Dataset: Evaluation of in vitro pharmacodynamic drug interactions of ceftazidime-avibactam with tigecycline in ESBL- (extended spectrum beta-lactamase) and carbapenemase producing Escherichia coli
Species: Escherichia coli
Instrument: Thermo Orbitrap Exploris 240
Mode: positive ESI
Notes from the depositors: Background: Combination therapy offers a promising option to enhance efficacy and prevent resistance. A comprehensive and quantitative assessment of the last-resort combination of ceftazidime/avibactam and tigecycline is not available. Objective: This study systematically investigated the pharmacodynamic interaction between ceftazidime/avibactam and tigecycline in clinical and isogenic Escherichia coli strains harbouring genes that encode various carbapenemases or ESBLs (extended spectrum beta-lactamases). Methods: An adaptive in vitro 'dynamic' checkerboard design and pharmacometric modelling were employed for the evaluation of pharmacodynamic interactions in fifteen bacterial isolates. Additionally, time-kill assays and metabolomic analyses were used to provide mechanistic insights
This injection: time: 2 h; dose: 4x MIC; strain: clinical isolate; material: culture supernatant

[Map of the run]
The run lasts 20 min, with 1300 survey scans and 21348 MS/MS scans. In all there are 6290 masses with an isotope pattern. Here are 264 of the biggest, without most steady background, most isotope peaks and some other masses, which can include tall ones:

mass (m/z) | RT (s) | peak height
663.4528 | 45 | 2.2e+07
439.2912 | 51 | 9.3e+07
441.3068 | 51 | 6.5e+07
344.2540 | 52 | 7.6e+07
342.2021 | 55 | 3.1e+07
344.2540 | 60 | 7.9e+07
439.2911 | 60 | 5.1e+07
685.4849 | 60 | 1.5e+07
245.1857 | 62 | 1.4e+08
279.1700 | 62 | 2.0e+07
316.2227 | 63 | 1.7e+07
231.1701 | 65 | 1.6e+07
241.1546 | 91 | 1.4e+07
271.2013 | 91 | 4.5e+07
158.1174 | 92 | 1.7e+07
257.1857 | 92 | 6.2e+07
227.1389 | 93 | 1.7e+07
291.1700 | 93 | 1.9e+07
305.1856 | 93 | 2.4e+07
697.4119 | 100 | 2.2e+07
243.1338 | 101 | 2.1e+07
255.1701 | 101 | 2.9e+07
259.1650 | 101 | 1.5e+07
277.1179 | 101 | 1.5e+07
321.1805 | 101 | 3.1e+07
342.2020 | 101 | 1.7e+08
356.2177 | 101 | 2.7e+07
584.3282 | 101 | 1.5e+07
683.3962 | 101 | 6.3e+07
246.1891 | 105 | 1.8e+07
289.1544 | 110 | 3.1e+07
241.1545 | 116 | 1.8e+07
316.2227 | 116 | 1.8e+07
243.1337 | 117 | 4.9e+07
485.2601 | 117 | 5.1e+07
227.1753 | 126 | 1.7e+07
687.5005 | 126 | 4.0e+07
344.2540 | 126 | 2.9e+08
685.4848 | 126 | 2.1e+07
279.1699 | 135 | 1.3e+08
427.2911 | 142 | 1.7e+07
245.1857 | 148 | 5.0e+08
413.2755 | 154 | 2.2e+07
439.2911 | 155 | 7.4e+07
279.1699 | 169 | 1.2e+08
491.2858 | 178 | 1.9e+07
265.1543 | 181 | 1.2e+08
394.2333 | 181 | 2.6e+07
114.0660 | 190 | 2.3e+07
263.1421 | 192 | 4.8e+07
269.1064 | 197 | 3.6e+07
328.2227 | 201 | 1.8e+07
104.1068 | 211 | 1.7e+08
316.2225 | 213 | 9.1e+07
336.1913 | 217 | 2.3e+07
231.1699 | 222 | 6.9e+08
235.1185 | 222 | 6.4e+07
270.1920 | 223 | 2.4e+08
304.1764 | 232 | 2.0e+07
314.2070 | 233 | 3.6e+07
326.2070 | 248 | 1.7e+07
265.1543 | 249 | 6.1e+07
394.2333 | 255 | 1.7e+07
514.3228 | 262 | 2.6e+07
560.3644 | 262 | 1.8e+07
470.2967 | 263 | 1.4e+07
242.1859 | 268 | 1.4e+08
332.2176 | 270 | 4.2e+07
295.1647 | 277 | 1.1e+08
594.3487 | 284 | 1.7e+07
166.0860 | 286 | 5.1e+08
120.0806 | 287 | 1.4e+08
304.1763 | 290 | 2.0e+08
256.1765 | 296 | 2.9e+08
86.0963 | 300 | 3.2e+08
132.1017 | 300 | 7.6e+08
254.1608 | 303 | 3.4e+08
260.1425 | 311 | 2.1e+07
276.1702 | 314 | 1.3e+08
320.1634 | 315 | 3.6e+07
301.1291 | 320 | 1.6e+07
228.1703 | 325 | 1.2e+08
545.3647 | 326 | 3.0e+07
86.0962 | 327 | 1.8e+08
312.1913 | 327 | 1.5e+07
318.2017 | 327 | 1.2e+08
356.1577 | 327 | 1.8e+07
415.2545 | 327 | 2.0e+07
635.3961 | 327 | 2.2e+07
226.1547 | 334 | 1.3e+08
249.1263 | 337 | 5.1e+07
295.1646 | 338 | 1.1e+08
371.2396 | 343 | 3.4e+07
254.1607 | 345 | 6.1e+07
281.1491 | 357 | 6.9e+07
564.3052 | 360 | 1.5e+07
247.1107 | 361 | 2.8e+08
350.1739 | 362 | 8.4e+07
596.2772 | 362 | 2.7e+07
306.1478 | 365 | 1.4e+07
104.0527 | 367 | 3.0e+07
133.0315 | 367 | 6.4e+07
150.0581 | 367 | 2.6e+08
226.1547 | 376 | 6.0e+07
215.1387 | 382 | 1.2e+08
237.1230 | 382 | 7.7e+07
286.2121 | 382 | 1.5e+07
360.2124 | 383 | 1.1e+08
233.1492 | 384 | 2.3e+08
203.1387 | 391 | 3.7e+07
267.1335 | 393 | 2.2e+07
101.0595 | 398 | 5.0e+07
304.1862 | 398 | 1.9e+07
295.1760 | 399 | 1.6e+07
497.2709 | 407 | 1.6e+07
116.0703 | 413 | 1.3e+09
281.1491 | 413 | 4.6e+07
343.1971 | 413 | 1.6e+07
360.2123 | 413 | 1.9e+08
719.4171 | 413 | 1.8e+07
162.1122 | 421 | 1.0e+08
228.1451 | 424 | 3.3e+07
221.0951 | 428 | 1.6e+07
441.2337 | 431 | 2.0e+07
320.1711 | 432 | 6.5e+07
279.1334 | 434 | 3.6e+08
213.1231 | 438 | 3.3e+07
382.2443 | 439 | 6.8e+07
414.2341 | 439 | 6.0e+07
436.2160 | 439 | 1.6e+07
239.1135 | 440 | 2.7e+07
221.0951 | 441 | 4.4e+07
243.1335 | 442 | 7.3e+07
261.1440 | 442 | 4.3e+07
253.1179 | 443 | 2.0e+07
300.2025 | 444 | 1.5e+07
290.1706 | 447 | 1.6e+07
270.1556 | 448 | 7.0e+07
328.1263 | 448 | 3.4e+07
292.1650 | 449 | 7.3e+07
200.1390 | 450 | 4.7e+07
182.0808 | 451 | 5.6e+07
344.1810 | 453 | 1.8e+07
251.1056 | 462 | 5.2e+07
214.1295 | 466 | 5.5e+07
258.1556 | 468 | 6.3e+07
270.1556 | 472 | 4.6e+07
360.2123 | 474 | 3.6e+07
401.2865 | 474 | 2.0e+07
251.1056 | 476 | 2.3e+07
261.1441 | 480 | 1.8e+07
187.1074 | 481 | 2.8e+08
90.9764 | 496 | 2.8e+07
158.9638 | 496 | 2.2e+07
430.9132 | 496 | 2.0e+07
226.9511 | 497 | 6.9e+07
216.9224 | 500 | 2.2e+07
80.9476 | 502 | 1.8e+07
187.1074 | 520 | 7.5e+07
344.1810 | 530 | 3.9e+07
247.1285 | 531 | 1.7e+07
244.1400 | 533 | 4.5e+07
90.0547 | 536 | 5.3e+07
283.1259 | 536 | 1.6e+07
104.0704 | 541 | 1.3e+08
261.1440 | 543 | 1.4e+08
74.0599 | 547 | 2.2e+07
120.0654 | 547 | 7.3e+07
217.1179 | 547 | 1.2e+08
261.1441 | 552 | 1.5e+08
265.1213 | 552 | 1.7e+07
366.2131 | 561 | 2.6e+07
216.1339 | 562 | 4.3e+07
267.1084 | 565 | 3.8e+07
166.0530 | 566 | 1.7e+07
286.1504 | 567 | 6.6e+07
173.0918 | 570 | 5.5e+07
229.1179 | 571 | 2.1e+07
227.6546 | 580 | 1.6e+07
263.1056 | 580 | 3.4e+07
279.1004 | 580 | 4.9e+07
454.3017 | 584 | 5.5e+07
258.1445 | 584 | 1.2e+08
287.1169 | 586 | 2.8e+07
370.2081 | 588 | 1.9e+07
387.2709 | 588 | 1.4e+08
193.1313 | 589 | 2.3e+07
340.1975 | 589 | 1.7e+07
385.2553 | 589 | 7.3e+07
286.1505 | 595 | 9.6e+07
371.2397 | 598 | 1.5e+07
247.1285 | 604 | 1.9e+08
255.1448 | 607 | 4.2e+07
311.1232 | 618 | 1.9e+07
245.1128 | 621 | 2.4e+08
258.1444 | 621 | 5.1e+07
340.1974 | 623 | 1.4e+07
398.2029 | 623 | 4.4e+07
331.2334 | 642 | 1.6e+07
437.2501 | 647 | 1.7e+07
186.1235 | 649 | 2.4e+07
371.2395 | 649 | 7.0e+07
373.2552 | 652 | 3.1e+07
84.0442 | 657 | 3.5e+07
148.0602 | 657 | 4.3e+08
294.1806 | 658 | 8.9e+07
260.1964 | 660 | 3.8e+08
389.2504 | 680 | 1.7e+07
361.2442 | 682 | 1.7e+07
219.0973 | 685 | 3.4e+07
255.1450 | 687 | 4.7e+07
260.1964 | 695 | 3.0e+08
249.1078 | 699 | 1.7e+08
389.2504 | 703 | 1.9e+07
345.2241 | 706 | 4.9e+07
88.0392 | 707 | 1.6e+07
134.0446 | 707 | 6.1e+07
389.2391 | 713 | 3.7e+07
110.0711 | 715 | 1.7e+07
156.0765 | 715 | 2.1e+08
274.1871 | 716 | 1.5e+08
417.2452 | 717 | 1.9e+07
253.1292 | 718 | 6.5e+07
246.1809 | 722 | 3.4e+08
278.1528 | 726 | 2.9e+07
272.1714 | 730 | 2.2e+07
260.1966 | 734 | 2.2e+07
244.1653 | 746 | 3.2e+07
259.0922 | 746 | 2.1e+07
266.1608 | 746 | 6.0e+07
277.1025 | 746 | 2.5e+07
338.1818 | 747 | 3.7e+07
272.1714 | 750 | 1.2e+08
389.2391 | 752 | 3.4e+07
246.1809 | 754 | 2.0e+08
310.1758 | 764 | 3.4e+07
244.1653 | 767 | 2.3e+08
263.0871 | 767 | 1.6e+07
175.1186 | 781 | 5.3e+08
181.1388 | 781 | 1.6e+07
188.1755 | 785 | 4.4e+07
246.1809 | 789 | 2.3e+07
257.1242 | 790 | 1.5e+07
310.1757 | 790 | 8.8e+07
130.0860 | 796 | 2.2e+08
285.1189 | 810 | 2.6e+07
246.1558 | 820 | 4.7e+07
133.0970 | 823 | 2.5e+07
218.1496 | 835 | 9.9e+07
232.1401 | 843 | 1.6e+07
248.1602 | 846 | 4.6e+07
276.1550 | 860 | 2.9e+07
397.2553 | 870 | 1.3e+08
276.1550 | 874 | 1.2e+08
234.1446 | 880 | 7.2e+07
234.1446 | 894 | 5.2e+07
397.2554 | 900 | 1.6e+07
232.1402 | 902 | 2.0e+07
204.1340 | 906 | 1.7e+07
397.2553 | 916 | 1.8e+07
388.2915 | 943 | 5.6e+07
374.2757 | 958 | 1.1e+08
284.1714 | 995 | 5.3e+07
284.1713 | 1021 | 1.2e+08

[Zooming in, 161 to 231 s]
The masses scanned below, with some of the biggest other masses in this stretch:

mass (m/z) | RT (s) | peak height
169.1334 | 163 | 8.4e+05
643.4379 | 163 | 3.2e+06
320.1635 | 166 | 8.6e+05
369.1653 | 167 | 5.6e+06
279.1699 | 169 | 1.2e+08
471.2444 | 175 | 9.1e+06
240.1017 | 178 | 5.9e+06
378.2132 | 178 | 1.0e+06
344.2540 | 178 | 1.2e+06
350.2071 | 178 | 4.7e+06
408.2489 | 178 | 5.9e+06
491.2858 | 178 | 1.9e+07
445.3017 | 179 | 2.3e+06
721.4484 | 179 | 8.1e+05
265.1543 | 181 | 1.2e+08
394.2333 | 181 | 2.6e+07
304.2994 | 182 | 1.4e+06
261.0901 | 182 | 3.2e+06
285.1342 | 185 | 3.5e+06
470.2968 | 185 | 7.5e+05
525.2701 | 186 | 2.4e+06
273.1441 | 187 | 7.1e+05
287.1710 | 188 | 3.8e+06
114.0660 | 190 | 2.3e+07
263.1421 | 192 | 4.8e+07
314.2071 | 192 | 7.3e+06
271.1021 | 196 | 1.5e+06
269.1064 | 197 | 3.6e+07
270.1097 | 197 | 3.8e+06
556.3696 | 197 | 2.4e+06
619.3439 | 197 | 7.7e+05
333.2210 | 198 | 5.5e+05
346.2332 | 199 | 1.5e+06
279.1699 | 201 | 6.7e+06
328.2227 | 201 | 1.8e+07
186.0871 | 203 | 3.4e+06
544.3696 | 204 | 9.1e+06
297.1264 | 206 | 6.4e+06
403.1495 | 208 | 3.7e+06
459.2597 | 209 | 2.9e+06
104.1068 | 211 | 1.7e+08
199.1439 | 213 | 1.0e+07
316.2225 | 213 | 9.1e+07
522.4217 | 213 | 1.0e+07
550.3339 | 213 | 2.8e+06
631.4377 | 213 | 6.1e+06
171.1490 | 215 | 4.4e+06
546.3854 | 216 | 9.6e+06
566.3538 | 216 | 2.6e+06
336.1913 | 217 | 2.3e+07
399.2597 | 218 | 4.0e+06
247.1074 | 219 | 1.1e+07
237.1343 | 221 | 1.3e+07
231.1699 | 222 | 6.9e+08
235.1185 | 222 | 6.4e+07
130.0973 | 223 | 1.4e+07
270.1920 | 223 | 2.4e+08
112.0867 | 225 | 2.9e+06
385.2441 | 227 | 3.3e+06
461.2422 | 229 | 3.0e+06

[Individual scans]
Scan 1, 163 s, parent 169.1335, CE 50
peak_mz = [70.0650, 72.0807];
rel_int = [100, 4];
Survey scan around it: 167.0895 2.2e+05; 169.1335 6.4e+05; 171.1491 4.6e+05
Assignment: Ion formula C9H17N2O+; adduct and structure open. Possibly formed in the source.
Peaks:
  70.0650 = C4H8N+
  72.0807 = C4H10N+

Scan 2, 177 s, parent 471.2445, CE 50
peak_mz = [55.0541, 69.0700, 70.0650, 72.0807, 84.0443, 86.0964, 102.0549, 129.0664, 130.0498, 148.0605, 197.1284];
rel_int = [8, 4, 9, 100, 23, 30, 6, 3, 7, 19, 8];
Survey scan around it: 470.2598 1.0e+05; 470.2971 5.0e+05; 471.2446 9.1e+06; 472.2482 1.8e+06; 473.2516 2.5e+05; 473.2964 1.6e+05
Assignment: Ion formula C21H35N4O8+; adduct and structure open.
Peaks:
  55.0541 = C4H7+
  69.0700 = C5H9+
  70.0650 = C4H8N+
  72.0807 = C4H10N+
  84.0443 = C4H6NO+
  86.0964 = C5H12N+
  102.0549 = C4H8NO2+
  130.0498 = C5H8NO3+
  148.0605 = C5H10NO4+
  197.1284 = C10H17N2O2+

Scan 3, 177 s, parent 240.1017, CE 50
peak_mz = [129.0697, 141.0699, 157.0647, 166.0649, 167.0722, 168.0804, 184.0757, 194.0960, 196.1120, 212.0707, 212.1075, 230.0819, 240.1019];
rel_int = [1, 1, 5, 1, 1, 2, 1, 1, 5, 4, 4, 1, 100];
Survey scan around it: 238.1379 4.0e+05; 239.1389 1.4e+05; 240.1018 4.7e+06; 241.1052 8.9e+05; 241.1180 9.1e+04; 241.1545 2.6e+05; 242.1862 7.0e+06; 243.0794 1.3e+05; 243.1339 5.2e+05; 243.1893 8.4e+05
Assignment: Ion formula C15H14NO2+; adduct and structure open.
Peaks:
  129.0697 = C10H9+
  141.0699 = C11H9+
  157.0647 = C11H9O+
  166.0649 = C12H8N+
  167.0722 = C12H9N+•
  168.0804 = C12H10N+
  184.0757 = C12H10NO+
  194.0960 = C14H12N+
  196.1120 = C14H14N+
  212.0707 = C13H10NO2+
  212.1075 = C14H14NO+
  240.1019 = precursor

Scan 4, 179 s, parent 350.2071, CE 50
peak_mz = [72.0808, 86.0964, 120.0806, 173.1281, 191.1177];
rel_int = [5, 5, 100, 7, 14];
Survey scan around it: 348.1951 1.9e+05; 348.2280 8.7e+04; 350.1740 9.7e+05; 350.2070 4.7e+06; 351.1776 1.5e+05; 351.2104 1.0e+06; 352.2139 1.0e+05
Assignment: Likely formula C18H27N3O4 ([M+H]+, ion C18H28N3O4+).
Peaks:
  72.0808 = C4H10N+
  86.0964 = C5H12N+
  120.0806 = C8H10N+
  173.1281 = C8H17N2O2+
  191.1177 = C11H15N2O+
Chance of each structure for C18H27N3O4 [M+H]+:
  Ala-Phe-Leu, CC(C)CC(NC(=O)C(Cc1ccccc1)NC(=O)C(C)N)C(=O)O: 11%
  Ala-Phe-Ile, CCC(C)C(NC(=O)C(Cc1ccccc1)NC(=O)C(C)N)C(=O)O: 6%
  something else: 83%

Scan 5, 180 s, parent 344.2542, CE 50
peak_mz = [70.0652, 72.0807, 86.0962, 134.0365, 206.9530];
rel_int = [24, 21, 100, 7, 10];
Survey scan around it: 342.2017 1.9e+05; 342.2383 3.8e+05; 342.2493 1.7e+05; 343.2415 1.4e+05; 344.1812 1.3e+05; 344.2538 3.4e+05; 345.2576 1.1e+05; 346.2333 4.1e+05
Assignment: Ion formula C17H34N3O4+; adduct and structure open.
Peaks:
  70.0652 = C4H8N+
  72.0807 = C4H10N+
  86.0962 = C5H12N+

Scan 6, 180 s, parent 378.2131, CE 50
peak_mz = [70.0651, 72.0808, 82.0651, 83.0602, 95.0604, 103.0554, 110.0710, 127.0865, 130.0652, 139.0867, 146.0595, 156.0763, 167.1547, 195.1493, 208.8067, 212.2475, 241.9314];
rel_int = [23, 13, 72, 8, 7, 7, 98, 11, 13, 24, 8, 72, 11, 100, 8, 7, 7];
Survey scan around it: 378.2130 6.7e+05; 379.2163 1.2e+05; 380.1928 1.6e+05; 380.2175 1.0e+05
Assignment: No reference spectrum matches. Ranked ion formulas (unconfirmed): C18H28N5O4+, score 0.81. The first would be C18H27N5O4 as [M+H]+. Under C18H28N5O4+: assigned ions: 195.1493 C11H19N2O+, 167.1547 C10H19N2+, 156.0763 C6H10N3O2+, 146.0595 C9H8NO+, 139.0867 C7H11N2O+, 130.0652 C9H8N+, 127.0865 C6H11N2O+, 110.0710 C5H8N3+, 95.0604 C5H7N2+, 83.0602 C4H7N2+, 82.0651 C5H8N+, 72.0808 C4H10N+, 70.0651 C4H8N+.

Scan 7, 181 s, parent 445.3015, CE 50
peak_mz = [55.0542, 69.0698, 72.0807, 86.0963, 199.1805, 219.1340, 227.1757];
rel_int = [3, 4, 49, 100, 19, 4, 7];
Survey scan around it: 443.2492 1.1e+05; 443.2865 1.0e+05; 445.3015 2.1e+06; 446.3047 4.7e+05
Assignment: Likely formula C21H40N4O6 ([M+H]+, ion C21H41N4O6+).
Peaks:
  72.0807 = C4H10N+
  86.0963 = C5H12N+
  199.1805 = C11H23N2O+
  227.1757 = C12H23N2O2+

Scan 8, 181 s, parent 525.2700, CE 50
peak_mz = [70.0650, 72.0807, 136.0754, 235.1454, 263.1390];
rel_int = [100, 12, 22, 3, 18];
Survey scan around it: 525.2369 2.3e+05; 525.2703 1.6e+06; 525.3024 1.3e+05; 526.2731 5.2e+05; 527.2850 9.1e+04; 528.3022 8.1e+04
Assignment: Ion formula C28H37N4O6+; adduct and structure open. Class: Carboxylic acids and derivatives.
Peaks:
  70.0650 = C4H8N+
  72.0807 = C4H10N+
  136.0754 = C8H10NO+
  263.1390 = C14H19N2O3+
Chance of each structure:
  CC(C)C(NC(=O)C(N)Cc1ccc(O)cc1)C(=O)N1CCCC1C(=O)NC(Cc1ccccc1)C(=O)O as [M+H]+ (in silico): 8%
  Prolylyphenylalanine, O=C(O)C(Cc1ccccc1)NC(=O)C1CCCN1 as [2M+H]+: 4%
  something else: 88%

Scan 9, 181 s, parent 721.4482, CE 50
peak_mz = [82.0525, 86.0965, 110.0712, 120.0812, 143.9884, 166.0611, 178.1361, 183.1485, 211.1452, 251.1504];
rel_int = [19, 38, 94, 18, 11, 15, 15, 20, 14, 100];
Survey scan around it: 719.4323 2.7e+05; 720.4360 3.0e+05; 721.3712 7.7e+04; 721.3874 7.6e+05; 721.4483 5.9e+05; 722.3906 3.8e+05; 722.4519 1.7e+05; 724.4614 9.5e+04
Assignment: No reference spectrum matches. Formula: undetermined. Fragments with one fitting formula: 110.0712 C5H8N3+, 86.0965 C5H12N+. Often a marker: 110.0712 (histidine immonium), 86.0965 (leucine or isoleucine immonium); isomers are possible. The spectrum may be mixed.

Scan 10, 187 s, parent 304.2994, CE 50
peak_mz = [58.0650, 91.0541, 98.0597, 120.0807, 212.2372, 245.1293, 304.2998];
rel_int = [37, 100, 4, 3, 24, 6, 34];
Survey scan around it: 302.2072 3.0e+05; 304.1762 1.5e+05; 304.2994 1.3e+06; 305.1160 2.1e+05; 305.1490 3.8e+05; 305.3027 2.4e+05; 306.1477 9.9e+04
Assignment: Ion formula C21H38N+; adduct and structure open. Class: Benzene and substituted derivatives.
Peaks:
  58.0650 = C3H8N+
  91.0541 = C7H7+
  212.2372 = C14H30N+
  304.2998 = precursor

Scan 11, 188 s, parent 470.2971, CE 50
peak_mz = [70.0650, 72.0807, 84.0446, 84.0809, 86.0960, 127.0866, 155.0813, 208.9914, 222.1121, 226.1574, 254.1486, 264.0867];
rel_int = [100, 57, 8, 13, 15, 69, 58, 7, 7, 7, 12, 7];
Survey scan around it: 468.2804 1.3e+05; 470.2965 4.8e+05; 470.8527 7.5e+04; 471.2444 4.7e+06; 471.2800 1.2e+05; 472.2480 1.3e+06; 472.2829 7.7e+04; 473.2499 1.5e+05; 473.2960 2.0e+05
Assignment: Likely formula C22H39N5O6 ([M+H]+, ion C22H40N5O6+).
Peaks:
  70.0650 = C4H8N+
  72.0807 = C4H10N+
  84.0446 = C4H6NO+
  84.0809 = C5H10N+
  86.0960 = C5H12N+
  127.0866 = C6H11N2O+
  155.0813 = C7H11N2O2+
  222.1121 = C12H16NO3+
Chance of each structure for C22H39N5O6 [M+H]+:
  CC(C)C(NC(=O)C(NC(=O)C(NC(=O)C1CCCN1C(=O)CN)C(C)C)C(C)C)C(=O)O (in silico): 21%
  something else: 79%

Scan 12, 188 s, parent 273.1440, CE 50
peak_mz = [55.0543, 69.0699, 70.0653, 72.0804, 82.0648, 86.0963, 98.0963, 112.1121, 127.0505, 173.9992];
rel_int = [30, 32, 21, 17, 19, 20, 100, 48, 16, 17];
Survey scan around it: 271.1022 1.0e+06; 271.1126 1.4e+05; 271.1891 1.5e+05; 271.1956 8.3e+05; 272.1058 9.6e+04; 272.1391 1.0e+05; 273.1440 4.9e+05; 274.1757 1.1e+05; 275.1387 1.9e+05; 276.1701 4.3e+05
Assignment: Best ion formula, uncertain: C12H21N2O5+.
Peaks:
  55.0543 = C4H7+
  69.0699 = C5H9+
  70.0653 = C4H8N+
  72.0804 = C4H10N+
  82.0648 = C5H8N+
  86.0963 = C5H12N+
  98.0963 = C6H12N+
  112.1121 = C7H14N+
  127.0505 = C5H7N2O2+

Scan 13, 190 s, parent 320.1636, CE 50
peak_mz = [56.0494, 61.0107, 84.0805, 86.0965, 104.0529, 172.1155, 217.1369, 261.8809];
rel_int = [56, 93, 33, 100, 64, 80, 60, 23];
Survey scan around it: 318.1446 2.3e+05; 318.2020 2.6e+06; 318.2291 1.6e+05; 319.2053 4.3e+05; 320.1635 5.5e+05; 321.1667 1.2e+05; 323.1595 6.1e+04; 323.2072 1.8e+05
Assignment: Likely formula C13H25N3O4S ([M+H]+, ion C13H26N3O4S+).
Peaks:
  56.0494 = C3H6N+
  61.0107 = C2H5S+
  84.0805 = C5H10N+
  86.0965 = C5H12N+
  104.0529 = C4H10NS+
  172.1155 = C9H18NS+
  217.1369 = C10H21N2OS+
Chance of each structure for C13H25N3O4S [M+H]+:
  Met-Ile-Gly, CCC(C)C(NC(=O)C(N)CCSC)C(=O)NCC(=O)O: 35%
  Met-Leu-Gly, CSCCC(N)C(=O)NC(CC(C)C)C(=O)NCC(=O)O: 8%
  something else: 57%

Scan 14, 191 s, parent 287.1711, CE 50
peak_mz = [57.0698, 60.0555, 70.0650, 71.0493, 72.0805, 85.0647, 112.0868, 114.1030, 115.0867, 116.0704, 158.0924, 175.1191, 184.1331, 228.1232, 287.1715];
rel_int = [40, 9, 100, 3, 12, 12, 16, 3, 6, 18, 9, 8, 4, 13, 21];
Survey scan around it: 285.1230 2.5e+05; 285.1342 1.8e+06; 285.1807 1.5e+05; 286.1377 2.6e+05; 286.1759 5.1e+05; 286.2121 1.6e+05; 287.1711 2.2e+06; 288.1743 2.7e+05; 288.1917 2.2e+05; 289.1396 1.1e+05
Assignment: Level 3: related to the [M+H]+ ion of Arg-C5:0, CCCCC(=O)NC(CCCNC(=N)N)C(=O)O, with +CO (+27.9949 Da). Likely C12H22N4O4, observed as [M+H]+. Treat the relationship as a lead only.
Peaks:
  57.0698 = C4H9+
  70.0650 = C4H8N+
  71.0493 = C4H7O+
  72.0805 = C4H10N+
  85.0647 = C5H9O+
  112.0868 = C5H10N3+
  114.1030 = C5H12N3+
  115.0867 = C5H11N2O+
  116.0704 = C5H10NO2+
  158.0924 = C6H12N3O2+
  175.1191 = C6H15N4O2+
  184.1331 = C10H18NO2+
  228.1232 = C11H18NO4+
  287.1715 = precursor

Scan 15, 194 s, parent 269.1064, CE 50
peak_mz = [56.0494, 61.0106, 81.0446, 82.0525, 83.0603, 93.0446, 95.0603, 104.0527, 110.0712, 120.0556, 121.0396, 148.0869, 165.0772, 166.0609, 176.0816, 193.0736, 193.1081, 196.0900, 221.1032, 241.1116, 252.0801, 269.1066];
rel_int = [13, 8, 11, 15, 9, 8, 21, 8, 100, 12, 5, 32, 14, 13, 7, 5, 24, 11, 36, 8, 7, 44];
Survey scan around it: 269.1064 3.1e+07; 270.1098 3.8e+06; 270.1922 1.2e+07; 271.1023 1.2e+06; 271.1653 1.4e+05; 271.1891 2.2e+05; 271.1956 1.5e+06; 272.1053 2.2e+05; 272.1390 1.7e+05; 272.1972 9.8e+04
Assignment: Likely formula C11H16N4O2S ([M+H]+, ion C11H17N4O2S+).
Peaks:
  56.0494 = C3H6N+
  61.0106 = C2H5S+
  81.0446 = C4H5N2+
  83.0603 = C4H7N2+
  93.0446 = C5H5N2+
  95.0603 = C5H7N2+
  104.0527 = C4H10NS+
  110.0712 = C5H8N3+
  120.0556 = C6H6N3+
  121.0396 = C6H5N2O+
  148.0869 = C8H10N3+
  165.0772 = C7H9N4O+
  166.0609 = C7H8N3O2+
  176.0816 = C9H10N3O+
  193.1081 = C9H13N4O+
  196.0900 = C9H14N3S+
  221.1032 = C10H13N4O2+
  241.1116 = C10H17N4OS+
  252.0801 = C11H14N3O2S+
  269.1066 = precursor
Chance of each structure for C11H16N4O2S [M+H]+:
  CSCCC1NC(=O)C(Cc2cnc[nH]2)NC1=O (in silico): 17%
  something else: 83%

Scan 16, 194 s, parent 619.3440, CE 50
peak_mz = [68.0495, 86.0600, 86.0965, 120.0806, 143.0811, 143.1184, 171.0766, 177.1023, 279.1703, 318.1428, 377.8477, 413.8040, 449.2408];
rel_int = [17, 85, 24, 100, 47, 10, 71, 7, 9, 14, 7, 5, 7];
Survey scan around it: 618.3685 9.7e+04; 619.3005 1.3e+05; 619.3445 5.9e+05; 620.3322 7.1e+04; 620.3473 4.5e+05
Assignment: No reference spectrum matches. Formula: undetermined. Fragments with one fitting formula: 171.0766 C7H11N2O3+, 143.0811 C6H11N2O2+, 120.0806 C8H10N+, 86.0965 C5H12N+, 86.0600 C4H8NO+, 68.0495 C4H6N+. Often a marker: 120.0806 (phenylalanine immonium), 86.0965 (leucine or isoleucine immonium); isomers are possible.

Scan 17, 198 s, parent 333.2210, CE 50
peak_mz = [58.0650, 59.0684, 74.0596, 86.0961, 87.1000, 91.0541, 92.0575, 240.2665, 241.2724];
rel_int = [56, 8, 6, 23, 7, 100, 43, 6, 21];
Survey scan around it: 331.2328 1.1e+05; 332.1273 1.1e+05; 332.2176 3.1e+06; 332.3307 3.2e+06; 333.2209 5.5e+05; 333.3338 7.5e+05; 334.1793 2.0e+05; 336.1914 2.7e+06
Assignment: Likely formula C15H29N3O5 ([M+H]+, ion C15H30N3O5+). The selected precursor is its M+1 isotope peak. The spectrum may be mixed.

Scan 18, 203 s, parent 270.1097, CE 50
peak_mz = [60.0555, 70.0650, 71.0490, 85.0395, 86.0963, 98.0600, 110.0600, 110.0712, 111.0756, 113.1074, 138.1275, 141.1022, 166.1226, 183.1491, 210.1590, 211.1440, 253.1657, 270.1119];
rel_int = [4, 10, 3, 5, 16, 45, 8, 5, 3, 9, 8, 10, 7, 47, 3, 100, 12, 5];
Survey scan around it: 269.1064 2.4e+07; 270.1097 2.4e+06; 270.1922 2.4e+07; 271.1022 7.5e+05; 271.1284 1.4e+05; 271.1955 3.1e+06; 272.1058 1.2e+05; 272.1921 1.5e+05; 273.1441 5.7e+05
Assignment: Ion formula C11H17N4O2S+; adduct and structure open. The selected precursor is its M+1 isotope peak. The spectrum may be mixed.

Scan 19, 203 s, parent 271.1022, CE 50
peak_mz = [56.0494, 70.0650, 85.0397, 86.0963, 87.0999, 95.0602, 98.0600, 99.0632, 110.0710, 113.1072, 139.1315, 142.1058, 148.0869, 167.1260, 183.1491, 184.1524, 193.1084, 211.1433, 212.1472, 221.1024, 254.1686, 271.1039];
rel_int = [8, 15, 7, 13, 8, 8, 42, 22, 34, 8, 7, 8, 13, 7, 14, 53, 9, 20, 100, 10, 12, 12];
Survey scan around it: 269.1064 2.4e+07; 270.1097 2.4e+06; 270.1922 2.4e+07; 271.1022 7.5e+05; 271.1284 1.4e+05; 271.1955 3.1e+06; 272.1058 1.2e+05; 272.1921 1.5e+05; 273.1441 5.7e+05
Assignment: Best ion formula, uncertain: C11H17N4O2S+. The selected precursor is its M+2 isotope peak. The spectrum may be mixed.

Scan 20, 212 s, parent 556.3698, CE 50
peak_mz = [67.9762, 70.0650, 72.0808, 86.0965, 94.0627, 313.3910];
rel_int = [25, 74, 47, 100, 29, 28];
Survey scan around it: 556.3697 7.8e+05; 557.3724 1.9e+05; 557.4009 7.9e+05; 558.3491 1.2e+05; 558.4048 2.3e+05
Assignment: Best ion formula, uncertain: C27H50N5O7+. A better scan would help confirm this.
Peaks:
  70.0650 = C4H8N+
  72.0808 = C4H10N+
  86.0965 = C5H12N+

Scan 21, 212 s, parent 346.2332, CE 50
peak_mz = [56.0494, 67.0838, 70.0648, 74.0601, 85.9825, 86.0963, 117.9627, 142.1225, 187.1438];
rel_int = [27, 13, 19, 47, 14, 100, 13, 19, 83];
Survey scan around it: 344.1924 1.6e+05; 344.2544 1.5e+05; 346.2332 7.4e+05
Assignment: [M+H]+ of C16H31N3O5; a weak lead is Thr-Leu-Ile, CCC(C)C(NC(=O)C(CC(C)C)NC(=O)C(N)C(C)O)C(=O)O or something close to it.
Peaks:
  56.0494 = C3H6N+
  70.0648 = C4H8N+
  74.0601 = C3H8NO+
  86.0963 = C5H12N+
  142.1225 = C8H16NO+
  187.1438 = C9H19N2O2+

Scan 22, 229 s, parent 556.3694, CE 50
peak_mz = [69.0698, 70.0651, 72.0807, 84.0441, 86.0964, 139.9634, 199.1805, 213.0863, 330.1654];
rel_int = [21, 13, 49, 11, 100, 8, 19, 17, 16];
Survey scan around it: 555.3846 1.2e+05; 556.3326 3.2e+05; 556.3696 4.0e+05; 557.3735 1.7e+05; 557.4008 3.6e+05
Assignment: Best ion formula, uncertain: C27H50N5O7+.
Peaks:
  69.0698 = C5H9+
  70.0651 = C4H8N+
  72.0807 = C4H10N+
  84.0441 = C4H6NO+
  86.0964 = C5H12N+
  199.1805 = C11H23N2O+
  213.0863 = C9H13N2O4+
  330.1654 = C14H24N3O6+

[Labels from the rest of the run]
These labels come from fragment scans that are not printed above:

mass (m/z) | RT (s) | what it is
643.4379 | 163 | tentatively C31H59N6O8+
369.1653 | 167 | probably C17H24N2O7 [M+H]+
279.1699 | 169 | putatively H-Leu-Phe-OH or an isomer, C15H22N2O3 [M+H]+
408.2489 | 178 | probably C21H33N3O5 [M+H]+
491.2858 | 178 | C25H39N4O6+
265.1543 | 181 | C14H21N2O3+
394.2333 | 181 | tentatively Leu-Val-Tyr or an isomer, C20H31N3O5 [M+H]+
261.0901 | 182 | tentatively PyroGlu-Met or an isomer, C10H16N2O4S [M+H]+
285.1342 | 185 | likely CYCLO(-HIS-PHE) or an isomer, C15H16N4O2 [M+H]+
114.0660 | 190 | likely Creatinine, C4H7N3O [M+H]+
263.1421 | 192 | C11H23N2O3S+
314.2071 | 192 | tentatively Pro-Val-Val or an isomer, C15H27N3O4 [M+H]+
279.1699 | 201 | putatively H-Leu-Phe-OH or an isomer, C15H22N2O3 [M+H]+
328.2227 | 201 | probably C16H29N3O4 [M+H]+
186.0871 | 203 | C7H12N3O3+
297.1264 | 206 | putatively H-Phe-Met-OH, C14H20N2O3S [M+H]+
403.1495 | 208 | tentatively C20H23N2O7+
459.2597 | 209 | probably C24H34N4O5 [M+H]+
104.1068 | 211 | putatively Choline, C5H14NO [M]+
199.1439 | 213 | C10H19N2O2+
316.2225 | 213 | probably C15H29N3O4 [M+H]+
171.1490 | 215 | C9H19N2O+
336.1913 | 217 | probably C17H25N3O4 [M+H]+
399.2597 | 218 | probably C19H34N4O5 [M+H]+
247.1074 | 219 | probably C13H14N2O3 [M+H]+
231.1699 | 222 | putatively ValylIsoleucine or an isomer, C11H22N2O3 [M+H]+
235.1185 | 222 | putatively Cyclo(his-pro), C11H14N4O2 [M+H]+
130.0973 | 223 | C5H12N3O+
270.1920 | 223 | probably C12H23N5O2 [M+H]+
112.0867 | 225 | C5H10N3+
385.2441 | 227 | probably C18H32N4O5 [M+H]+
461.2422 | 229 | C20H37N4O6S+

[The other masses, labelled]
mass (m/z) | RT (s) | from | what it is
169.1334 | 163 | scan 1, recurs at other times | C9H17N2O+ (perhaps background, or a peak's tail)
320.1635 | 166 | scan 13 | probably C13H25N3O4S [M+H]+
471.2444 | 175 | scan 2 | C21H35N4O8+
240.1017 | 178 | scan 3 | C15H14NO2+
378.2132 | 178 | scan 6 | not assigned
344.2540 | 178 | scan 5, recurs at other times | C17H34N3O4+ (perhaps background, or a peak's tail)
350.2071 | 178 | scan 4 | probably C18H27N3O4 [M+H]+
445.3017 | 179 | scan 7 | probably C21H40N4O6 [M+H]+
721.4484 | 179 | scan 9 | not assigned
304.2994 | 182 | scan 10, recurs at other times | C21H38N+ (perhaps background, or a peak's tail)
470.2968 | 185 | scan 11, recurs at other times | probably C22H39N5O6 [M+H]+ (perhaps background, or a peak's tail)
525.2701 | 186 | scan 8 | C28H37N4O6+
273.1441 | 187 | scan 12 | tentatively C12H21N2O5+
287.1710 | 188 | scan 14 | probably C12H22N4O4 [M+H]+
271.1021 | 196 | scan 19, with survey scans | probably an isotope peak of 269.1064
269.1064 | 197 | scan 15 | probably C11H16N4O2S [M+H]+
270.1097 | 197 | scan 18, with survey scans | probably an isotope peak of 269.1064
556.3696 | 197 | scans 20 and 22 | tentatively C27H50N5O7+
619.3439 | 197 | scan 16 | not assigned
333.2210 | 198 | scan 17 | perhaps an isotope peak of C15H30N3O5+
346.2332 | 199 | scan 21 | tentatively Thr-Leu-Ile or an isomer, C16H31N3O5 [M+H]+
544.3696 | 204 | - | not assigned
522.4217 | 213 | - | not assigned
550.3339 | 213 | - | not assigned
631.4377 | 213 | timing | probably [2M+H]+ of the molecule that gives 316.2225 (C15H29N3O4)
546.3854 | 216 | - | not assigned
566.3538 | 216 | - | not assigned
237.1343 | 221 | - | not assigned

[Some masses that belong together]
- At 213 s, 2 masses probably come from one molecule, C15H29N3O4: 316.2225 [M+H]+ and 631.4377 [2M+H]+.